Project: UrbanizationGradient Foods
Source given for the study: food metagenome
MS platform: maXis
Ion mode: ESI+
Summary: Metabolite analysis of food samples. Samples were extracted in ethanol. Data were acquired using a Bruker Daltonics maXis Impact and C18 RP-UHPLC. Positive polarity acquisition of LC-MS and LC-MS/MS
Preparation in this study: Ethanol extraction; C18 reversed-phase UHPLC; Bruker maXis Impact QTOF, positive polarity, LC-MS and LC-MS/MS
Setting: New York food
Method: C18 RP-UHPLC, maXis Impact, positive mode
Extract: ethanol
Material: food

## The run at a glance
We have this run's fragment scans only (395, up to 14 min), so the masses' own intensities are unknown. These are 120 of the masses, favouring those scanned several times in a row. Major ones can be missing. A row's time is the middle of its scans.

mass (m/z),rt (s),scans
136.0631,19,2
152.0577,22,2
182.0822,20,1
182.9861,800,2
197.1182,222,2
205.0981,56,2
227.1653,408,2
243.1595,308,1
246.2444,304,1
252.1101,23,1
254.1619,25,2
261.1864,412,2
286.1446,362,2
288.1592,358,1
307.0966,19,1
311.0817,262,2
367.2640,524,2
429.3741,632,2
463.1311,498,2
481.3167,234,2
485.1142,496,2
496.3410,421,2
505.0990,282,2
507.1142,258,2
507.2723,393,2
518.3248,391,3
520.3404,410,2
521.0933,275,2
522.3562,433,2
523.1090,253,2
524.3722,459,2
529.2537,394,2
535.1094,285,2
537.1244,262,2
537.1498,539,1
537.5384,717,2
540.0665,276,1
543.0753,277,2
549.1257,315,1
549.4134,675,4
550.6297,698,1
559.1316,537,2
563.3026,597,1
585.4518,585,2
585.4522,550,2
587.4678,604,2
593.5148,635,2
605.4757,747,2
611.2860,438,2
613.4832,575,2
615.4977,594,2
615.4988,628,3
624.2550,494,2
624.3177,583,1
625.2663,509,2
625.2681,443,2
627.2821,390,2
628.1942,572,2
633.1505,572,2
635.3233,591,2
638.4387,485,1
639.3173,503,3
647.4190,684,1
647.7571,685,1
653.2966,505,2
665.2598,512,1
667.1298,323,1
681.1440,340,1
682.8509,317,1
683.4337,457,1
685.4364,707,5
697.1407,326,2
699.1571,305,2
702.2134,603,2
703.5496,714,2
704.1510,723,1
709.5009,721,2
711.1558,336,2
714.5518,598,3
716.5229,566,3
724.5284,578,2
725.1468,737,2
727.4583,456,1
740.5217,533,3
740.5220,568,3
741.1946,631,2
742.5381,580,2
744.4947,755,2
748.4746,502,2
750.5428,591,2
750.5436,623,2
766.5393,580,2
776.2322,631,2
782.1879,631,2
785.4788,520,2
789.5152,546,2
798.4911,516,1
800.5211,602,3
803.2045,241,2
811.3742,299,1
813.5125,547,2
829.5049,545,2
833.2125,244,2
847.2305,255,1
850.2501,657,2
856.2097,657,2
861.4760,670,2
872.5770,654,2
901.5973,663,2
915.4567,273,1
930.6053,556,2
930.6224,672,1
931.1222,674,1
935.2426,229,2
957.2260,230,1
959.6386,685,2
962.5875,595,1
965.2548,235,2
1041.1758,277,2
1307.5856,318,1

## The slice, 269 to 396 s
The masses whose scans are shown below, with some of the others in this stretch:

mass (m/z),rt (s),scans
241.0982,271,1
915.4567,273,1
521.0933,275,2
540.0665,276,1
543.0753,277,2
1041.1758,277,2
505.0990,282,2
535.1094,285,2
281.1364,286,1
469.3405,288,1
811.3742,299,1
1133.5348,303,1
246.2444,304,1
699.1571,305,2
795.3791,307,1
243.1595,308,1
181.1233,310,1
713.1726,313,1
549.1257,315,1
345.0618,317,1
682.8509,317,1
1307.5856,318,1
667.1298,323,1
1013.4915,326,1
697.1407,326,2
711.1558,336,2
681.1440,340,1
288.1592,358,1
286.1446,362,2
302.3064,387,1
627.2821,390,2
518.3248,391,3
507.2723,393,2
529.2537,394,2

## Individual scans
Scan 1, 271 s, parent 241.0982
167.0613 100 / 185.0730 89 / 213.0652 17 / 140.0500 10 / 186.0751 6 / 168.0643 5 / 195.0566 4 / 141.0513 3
[M+H]+ of C14H12N2O2; best candidate, uncertain: CCOC(=O)c1cc2c(cn1)[nH]c1ccccc12. Confidence 0.70. Class: Indoles and derivatives.
Peaks:
- 213.0652 = C12H9N2O2+ loss of C2H4
- 185.0730 = C11H9N2O+ loss of C3H4O
- 167.0613 = C11H7N2+ loss of C3H6O2
- 140.0500 = C10H6N+ loss of C4H7NO2
Ranked candidates for C14H12N2O2 [M+H]+:
- CCOC(=O)c1cc2c(cn1)[nH]c1ccccc12 (0.70)
- 1-Ethoxycarbonyl-beta-carboline, CCOC(=O)c1nccc2c1[nH]c1ccccc12 (0.14)
- not listed (0.16)

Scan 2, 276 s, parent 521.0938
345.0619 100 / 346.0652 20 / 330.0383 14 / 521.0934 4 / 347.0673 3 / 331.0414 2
Tentatively COc1c(-c2ccc(OC3OC(C(=O)O)C(O)C(O)C3O)c(O)c2)oc2cc3c(c(O)c2c1=O)OCO3 or a related isomer (C23H20O14, [M+H]+). Confidence 0.51. Class: Flavonoids.
Peaks:
- 521.0934 = C23H21O14+ precursor
- 345.0619 = C17H13O8+ loss of C6H8O6
Ranked candidates for C23H20O14 [M+H]+:
- COc1c(-c2ccc(OC3OC(C(=O)O)C(O)C(O)C3O)c(O)c2)oc2cc3c(c(O)c2c1=O)OCO3 (0.24)
- not listed (0.76)

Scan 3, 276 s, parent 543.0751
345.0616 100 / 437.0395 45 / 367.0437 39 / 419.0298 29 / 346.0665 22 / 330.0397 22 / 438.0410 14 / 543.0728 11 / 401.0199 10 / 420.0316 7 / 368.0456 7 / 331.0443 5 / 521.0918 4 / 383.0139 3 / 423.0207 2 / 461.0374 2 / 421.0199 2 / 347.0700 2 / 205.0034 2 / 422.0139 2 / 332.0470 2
Appears at about the same time as scan 2, and the two masses fit one molecule, C23H20O14, as [M+H]+ there and [M+Na]+ here. Tentatively COc1c(-c2ccc(OC3OC(C(=O)O)C(O)C(O)C3O)c(O)c2)oc2cc3c(c(O)c2c1=O)OCO3 or a related isomer (C23H20O14, [M+Na]+). Confidence 0.51.
Peaks:
- 543.0728 = C23H20NaO14+ precursor
- 419.0298 = C18H11O12+ loss of C5H9NaO2
- 367.0437 = C17H12NaO8+ loss of C6H8O6
Ranked candidates for C23H20O14 [M+Na]+:
- COc1c(-c2ccc(OC3OC(C(=O)O)C(O)C(O)C3O)c(O)c2)oc2cc3c(c(O)c2c1=O)OCO3 (0.27)
- not listed (0.73)

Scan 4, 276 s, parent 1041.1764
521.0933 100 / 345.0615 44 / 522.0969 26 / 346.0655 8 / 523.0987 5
Elutes with scan 2, and together they fit one molecule, C23H20O14, as [M+H]+ there and [2M+H]+ here. That would make the ion C46H41O28+.

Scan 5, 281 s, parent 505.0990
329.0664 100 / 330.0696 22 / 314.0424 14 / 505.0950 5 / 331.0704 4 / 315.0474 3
Likely formula C23H20O13 ([M+H]+, ion C23H21O13+). Confidence 1.00.
Peaks:
- 505.0950 = C23H21O13+ precursor
- 329.0664 = C17H13O7+ loss of C6H8O6

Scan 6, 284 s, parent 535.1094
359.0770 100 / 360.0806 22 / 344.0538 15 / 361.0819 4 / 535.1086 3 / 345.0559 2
Likely formula C24H22O14 ([M+H]+, ion C24H23O14+). Confidence 0.99. Class: Flavonoids.
Peaks:
- 535.1086 = C24H23O14+ precursor
- 359.0770 = C18H15O8+ loss of C6H8O6
Ranked candidates for C24H22O14 [M+H]+:
- COc1cc(-c2oc3cc4c(c(O)c3c(=O)c2OC)OCO4)ccc1OC1OC(C(=O)O)C(O)C(O)C1O (0.13)
- not listed (0.87)

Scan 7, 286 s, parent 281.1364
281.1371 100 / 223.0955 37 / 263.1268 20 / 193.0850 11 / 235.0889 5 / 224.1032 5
Best ion formula, uncertain: C13H22NaO5+. Confidence 0.67.
Peaks:
- 281.1371 = C13H22NaO5+ precursor
- 263.1268 = C13H20NaO4+ loss of H2O
- 223.0955 = C10H16NaO4+ loss of C3H6O
- 193.0850 = C9H14NaO3+ loss of C4H8O2

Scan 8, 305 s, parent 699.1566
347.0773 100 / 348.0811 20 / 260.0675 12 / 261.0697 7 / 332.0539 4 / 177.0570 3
The ion is C33H31O17+. Confidence 0.94. Class: Flavonoids.
Peaks:
- 347.0773 = C17H15O8+

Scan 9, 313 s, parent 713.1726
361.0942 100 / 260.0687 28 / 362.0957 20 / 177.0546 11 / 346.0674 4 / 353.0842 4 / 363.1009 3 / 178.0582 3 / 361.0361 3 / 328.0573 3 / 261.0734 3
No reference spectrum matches. Candidate ion formulas, none certain: C34H33O17+, score 0.34.

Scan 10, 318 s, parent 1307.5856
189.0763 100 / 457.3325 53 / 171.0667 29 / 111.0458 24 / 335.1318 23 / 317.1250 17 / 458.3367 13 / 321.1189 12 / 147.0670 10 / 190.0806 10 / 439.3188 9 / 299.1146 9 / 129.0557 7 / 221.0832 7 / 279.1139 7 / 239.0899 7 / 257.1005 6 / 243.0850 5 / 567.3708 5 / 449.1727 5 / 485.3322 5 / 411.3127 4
Likely Herniariasaponin 7, CC(=O)OC1C(C)OC(OC(=O)C23CCC(C)(C)CC2C2=CCC4C5(C)CC(O)C(OC6OC(C(=O)O)C(O)C(O)C6O)C(C)(C(=O)O)C5CCC4(C)C2(C)CC3)C(OC2OC(C)C(O)C(OC3OC(CO)C(O)C(O)C3O)C2O)C1OC1OCC(O)(CO)C1O or a close isomer (C61H94O30, [M+H]+). Confidence 0.79. Class: Prenol lipids.
Peaks:
- 457.3325 = C29H45O4+
- 449.1727 = C19H29O12+
- 411.3127 = C24H43O5+
- 335.1318 = C21H19O4+
- 321.1189 = C13H21O9+
- 317.1250 = C14H21O8+
- 299.1146 = C14H19O7+
- 221.0832 = C12H13O4+
- 189.0763 = C8H13O5+
- 171.0667 = C8H11O4+
- 147.0670 = C6H11O4+
- 129.0557 = C6H9O3+
- 111.0458 = C6H7O2+
Ranked candidates for C61H94O30 [M+H]+:
- Herniariasaponin 7, CC(=O)OC1C(C)OC(OC(=O)C23CCC(C)(C)CC2C2=CCC4C5(C)CC(O)C(OC6OC(C(=O)O)C(O)C(O)C6O)C(C)(C(=O)O)C5CCC4(C)C2(C)CC3)C(OC2OC(C)C(O)C(OC3OC(CO)C(O)C(O)C3O)C2O)C1OC1OCC(O)(CO)C1O (0.47)
- CC(=O)OC1C(C)OC(OC(=O)C23CCC(C)(C)CC2C2=CCC4C5(C)CC(O)C(OC6OC(C(=O)O)C(O)C(O)C6O)C(C)(C(=O)O)C5CCC4(C)C2(C)CC3)C(OC2OC(C)C(O)C(OC3OC(CO)C(O)C(O)C3O)C2O)C1OC1OC(CO)C(O)C1O (0.08)
- not listed (0.45)

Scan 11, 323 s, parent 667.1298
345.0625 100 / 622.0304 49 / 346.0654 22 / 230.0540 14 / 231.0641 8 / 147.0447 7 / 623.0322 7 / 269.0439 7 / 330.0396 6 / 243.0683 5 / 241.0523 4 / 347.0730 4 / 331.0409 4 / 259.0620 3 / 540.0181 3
Best ion formula, uncertain: C32H27O16+. Confidence 0.67.
Peaks:
- 345.0625 = C17H13O8+
- 269.0439 = C15H9O5+
- 243.0683 = C14H11O4+
- 241.0523 = C14H9O4+
- 147.0447 = C9H7O2+

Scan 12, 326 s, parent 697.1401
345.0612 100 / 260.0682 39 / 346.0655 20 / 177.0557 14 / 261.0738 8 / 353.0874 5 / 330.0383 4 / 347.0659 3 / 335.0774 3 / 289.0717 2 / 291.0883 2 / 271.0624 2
The ion is C33H29O17+. Confidence 0.94.
Peaks:
- 353.0874 = C16H17O9+
- 345.0612 = C17H13O8+
- 177.0557 = C10H9O3+

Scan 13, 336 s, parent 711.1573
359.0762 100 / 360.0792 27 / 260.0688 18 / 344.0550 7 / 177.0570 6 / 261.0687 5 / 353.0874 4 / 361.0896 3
Best ion formula, uncertain: C34H31O17+. Confidence 0.58.
Peaks:
- 177.0570 = C10H9O3+

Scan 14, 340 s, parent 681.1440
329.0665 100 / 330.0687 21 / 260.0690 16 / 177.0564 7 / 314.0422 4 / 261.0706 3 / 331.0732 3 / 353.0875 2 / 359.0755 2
Best ion formula, uncertain: C33H29O16+. Confidence 0.74.
Peaks:
- 329.0665 = C17H13O7+
- 177.0564 = C10H9O3+

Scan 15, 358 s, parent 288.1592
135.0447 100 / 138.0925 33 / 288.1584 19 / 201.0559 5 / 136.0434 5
Likely Piperanine, O=C(C=CCCc1ccc2c(c1)OCO2)N1CCCCC1 (C17H21NO3, [M+H]+). Confidence 0.84. Class: Benzodioxoles.
Peaks:
- 288.1584 = C17H22NO3+ precursor
- 201.0559 = C12H9O3+ loss of C5H13N
- 138.0925 = C8H12NO+ from *C=CC(=O)N1CCCCC1
- 135.0447 = C8H7O2+ methylenedioxybenzyl or methoxybenzoyl
Ranked candidates for C17H21NO3 [M+H]+:
- Piperanine, O=C(C=CCCc1ccc2c(c1)OCO2)N1CCCCC1 (0.84)
- not listed (0.16)

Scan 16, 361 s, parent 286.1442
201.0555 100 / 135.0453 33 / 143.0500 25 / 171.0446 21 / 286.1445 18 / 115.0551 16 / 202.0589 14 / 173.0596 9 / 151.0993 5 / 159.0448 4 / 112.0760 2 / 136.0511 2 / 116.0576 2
C17H19NO3, seen as [M+H]+. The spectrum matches Piperine, c1c(C=CC=CC(=O)N2CCCCC2)ccc2c1OCO2 (MSI level 2). Belongs to Alkaloids and derivatives.
Peaks:
- 286.1445 = C17H20NO3+ precursor
- 201.0555 = C12H9O3+ from *C(=O)C=CC=Cc1ccc2c(c1)OCO2
- 173.0596 = C11H9O2+ from *C=CC=Cc1ccc2c(c1)OCO2
- 171.0446 = C11H7O2+ loss of C6H13NO
- 159.0448 = C10H7O2+ loss of C7H13NO
- 143.0500 = C10H7O+ loss of C7H13NO2
- 135.0453 = C8H7O2+ loss of C9H13NO
- 115.0551 = C9H7+ loss of C8H13NO3
- 112.0760 = C6H10NO+ from *C(=O)N1CCCCC1

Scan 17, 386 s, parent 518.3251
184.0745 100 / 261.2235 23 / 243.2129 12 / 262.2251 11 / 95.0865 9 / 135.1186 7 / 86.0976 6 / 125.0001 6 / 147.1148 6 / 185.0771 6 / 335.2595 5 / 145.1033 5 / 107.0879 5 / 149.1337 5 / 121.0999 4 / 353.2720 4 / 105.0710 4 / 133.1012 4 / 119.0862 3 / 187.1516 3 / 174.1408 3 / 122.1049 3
A weak lead: LPC 18:3, C26H48NO7P, [M+H]+. Confidence 0.60.
Peaks:
- 335.2595 = C21H35O3+ loss of C5H14NO4P
- 261.2235 = C18H29O+
- 243.2129 = C18H27+
- 184.0745 = C5H15NO4P+
- 149.1337 = C11H17+
- 145.1033 = C11H13+
- 135.1186 = C10H15+
- 125.0001 = C2H6O4P+
- 95.0865 = C7H11+
- 86.0976 = C5H12N+

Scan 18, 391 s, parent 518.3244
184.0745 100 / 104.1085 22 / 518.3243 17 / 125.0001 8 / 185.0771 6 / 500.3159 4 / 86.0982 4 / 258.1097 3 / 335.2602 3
Fragments are those of a lysophosphatidylcholine. Mass fits LPC 18:3, C26H48NO7P, as [M+H]+.
Peaks:
- 518.3243 = C26H49NO7P+ precursor
- 500.3159 = C26H47NO6P+ loss of H2O
- 184.0745 = C5H15NO4P+
- 125.0001 = C2H6O4P+
- 104.1085 = C5H14NO+

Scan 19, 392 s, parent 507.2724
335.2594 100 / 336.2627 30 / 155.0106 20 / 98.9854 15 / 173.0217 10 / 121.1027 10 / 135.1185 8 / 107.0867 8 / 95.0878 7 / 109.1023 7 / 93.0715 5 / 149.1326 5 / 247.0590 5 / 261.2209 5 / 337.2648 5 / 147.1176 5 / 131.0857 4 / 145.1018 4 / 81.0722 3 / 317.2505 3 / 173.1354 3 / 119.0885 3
Probably LPG 18:3, C24H43O9P, as [M+H]+. Confidence 0.75.
Peaks:
- 335.2594 = C21H35O3+ loss of C3H9O6P
- 261.2209 = C18H29O+
- 247.0590 = C6H16O8P+
- 173.0217 = C3H10O6P+
- 155.0106 = C3H8O5P+
- 149.1326 = C11H17+
- 147.1176 = C11H15+
- 135.1185 = C10H15+
- 121.1027 = C9H13+
- 109.1023 = C8H13+
- 107.0867 = C8H11+
- 98.9854 = H4O4P+
- 95.0878 = C7H11+
- 93.0715 = C7H9+

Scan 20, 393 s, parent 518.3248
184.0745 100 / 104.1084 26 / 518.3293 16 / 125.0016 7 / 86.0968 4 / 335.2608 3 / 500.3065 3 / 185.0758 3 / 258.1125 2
LPC 18:3, C26H48NO7P, [M+H]+; lysophosphatidylcholine by its class-specific fragments.
Peaks:
- 518.3293 = C26H49NO7P+ precursor
- 184.0745 = C5H15NO4P+
- 125.0016 = C2H6O4P+
- 104.1084 = C5H14NO+
- 86.0968 = C5H12N+

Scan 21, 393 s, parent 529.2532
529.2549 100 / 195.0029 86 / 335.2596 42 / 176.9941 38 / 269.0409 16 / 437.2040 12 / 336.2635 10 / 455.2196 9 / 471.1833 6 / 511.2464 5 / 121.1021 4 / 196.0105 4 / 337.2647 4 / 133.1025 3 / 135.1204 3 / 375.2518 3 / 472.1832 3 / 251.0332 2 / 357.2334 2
Comes out with scan 19, and together they fit one molecule, C24H43O9P, as [M+H]+ there and [M+Na]+ here. A weak lead: LPG 18:3, C24H43O9P, [M+Na]+. Confidence 0.53.
Peaks:
- 529.2549 = C24H43NaO9P+ precursor
- 511.2464 = C24H41NaO8P+ loss of H2O
- 471.1833 = C20H33NaO9P+ loss of C4H10
- 195.0029 = C3H9NaO6P+
- 121.1021 = C9H13+

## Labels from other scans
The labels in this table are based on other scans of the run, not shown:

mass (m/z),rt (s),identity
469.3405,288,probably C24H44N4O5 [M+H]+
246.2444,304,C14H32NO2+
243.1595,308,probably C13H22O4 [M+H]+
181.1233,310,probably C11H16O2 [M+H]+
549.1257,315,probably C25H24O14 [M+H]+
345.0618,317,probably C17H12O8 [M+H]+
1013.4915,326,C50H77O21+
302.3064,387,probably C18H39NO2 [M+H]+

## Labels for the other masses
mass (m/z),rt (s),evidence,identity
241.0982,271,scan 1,"tentatively CCOC(=O)c1cc2c(cn1)[nH]c1ccccc12, C14H12N2O2 [M+H]+"
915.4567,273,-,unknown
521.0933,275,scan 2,"tentatively COc1c(-c2ccc(OC3OC(C(=O)O)C(O)C(O)C3O)c(O)c2)oc2cc3c(c(O)c2c1=O)OCO3 or an isomer, C23H20O14 [M+H]+"
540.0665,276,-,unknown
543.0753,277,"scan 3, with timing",probably [M+Na]+ of the molecule that gives 521.0933 (C23H20O14)
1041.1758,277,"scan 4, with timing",probably [2M+H]+ of the molecule that gives 521.0933 (C23H20O14)
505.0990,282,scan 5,probably C23H20O13 [M+H]+
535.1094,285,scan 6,probably C24H22O14 [M+H]+
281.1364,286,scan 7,tentatively C13H22NaO5+
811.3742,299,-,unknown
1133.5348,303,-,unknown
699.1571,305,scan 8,C33H31O17+
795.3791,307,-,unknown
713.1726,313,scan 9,unknown
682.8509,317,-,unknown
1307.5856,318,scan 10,"likely Herniariasaponin 7 or an isomer, C61H94O30 [M+H]+"
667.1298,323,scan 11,tentatively C32H27O16+
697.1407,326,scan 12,C33H29O17+
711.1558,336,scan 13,tentatively C34H31O17+
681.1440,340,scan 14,tentatively C33H29O16+
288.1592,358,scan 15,"likely Piperanine, C17H21NO3 [M+H]+"
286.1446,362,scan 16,"putatively Piperine, C17H19NO3 [M+H]+"
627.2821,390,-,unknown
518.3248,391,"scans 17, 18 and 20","LPC 18:3, C26H48NO7P [M+H]+"
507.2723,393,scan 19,"likely LPG 18:3, C24H43O9P [M+H]+"
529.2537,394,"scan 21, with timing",probably [M+Na]+ of the molecule that gives 507.2723 (likely LPG 18:3)

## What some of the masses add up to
- At 275 s, 3 masses probably come from one molecule, tentatively COc1c(-c2ccc(OC3OC(C(=O)O)C(O)C(O)C3O)c(O)c2)oc2cc3c(c(O)c2c1=O)OCO3 or an isomer (C23H20O14): 521.0933 [M+H]+, 543.0753 [M+Na]+ and 1041.1758 [2M+H]+.
- At 393 s, 2 masses probably come from one molecule, likely LPG 18:3 (C24H43O9P): 507.2723 [M+H]+ and 529.2537 [M+Na]+.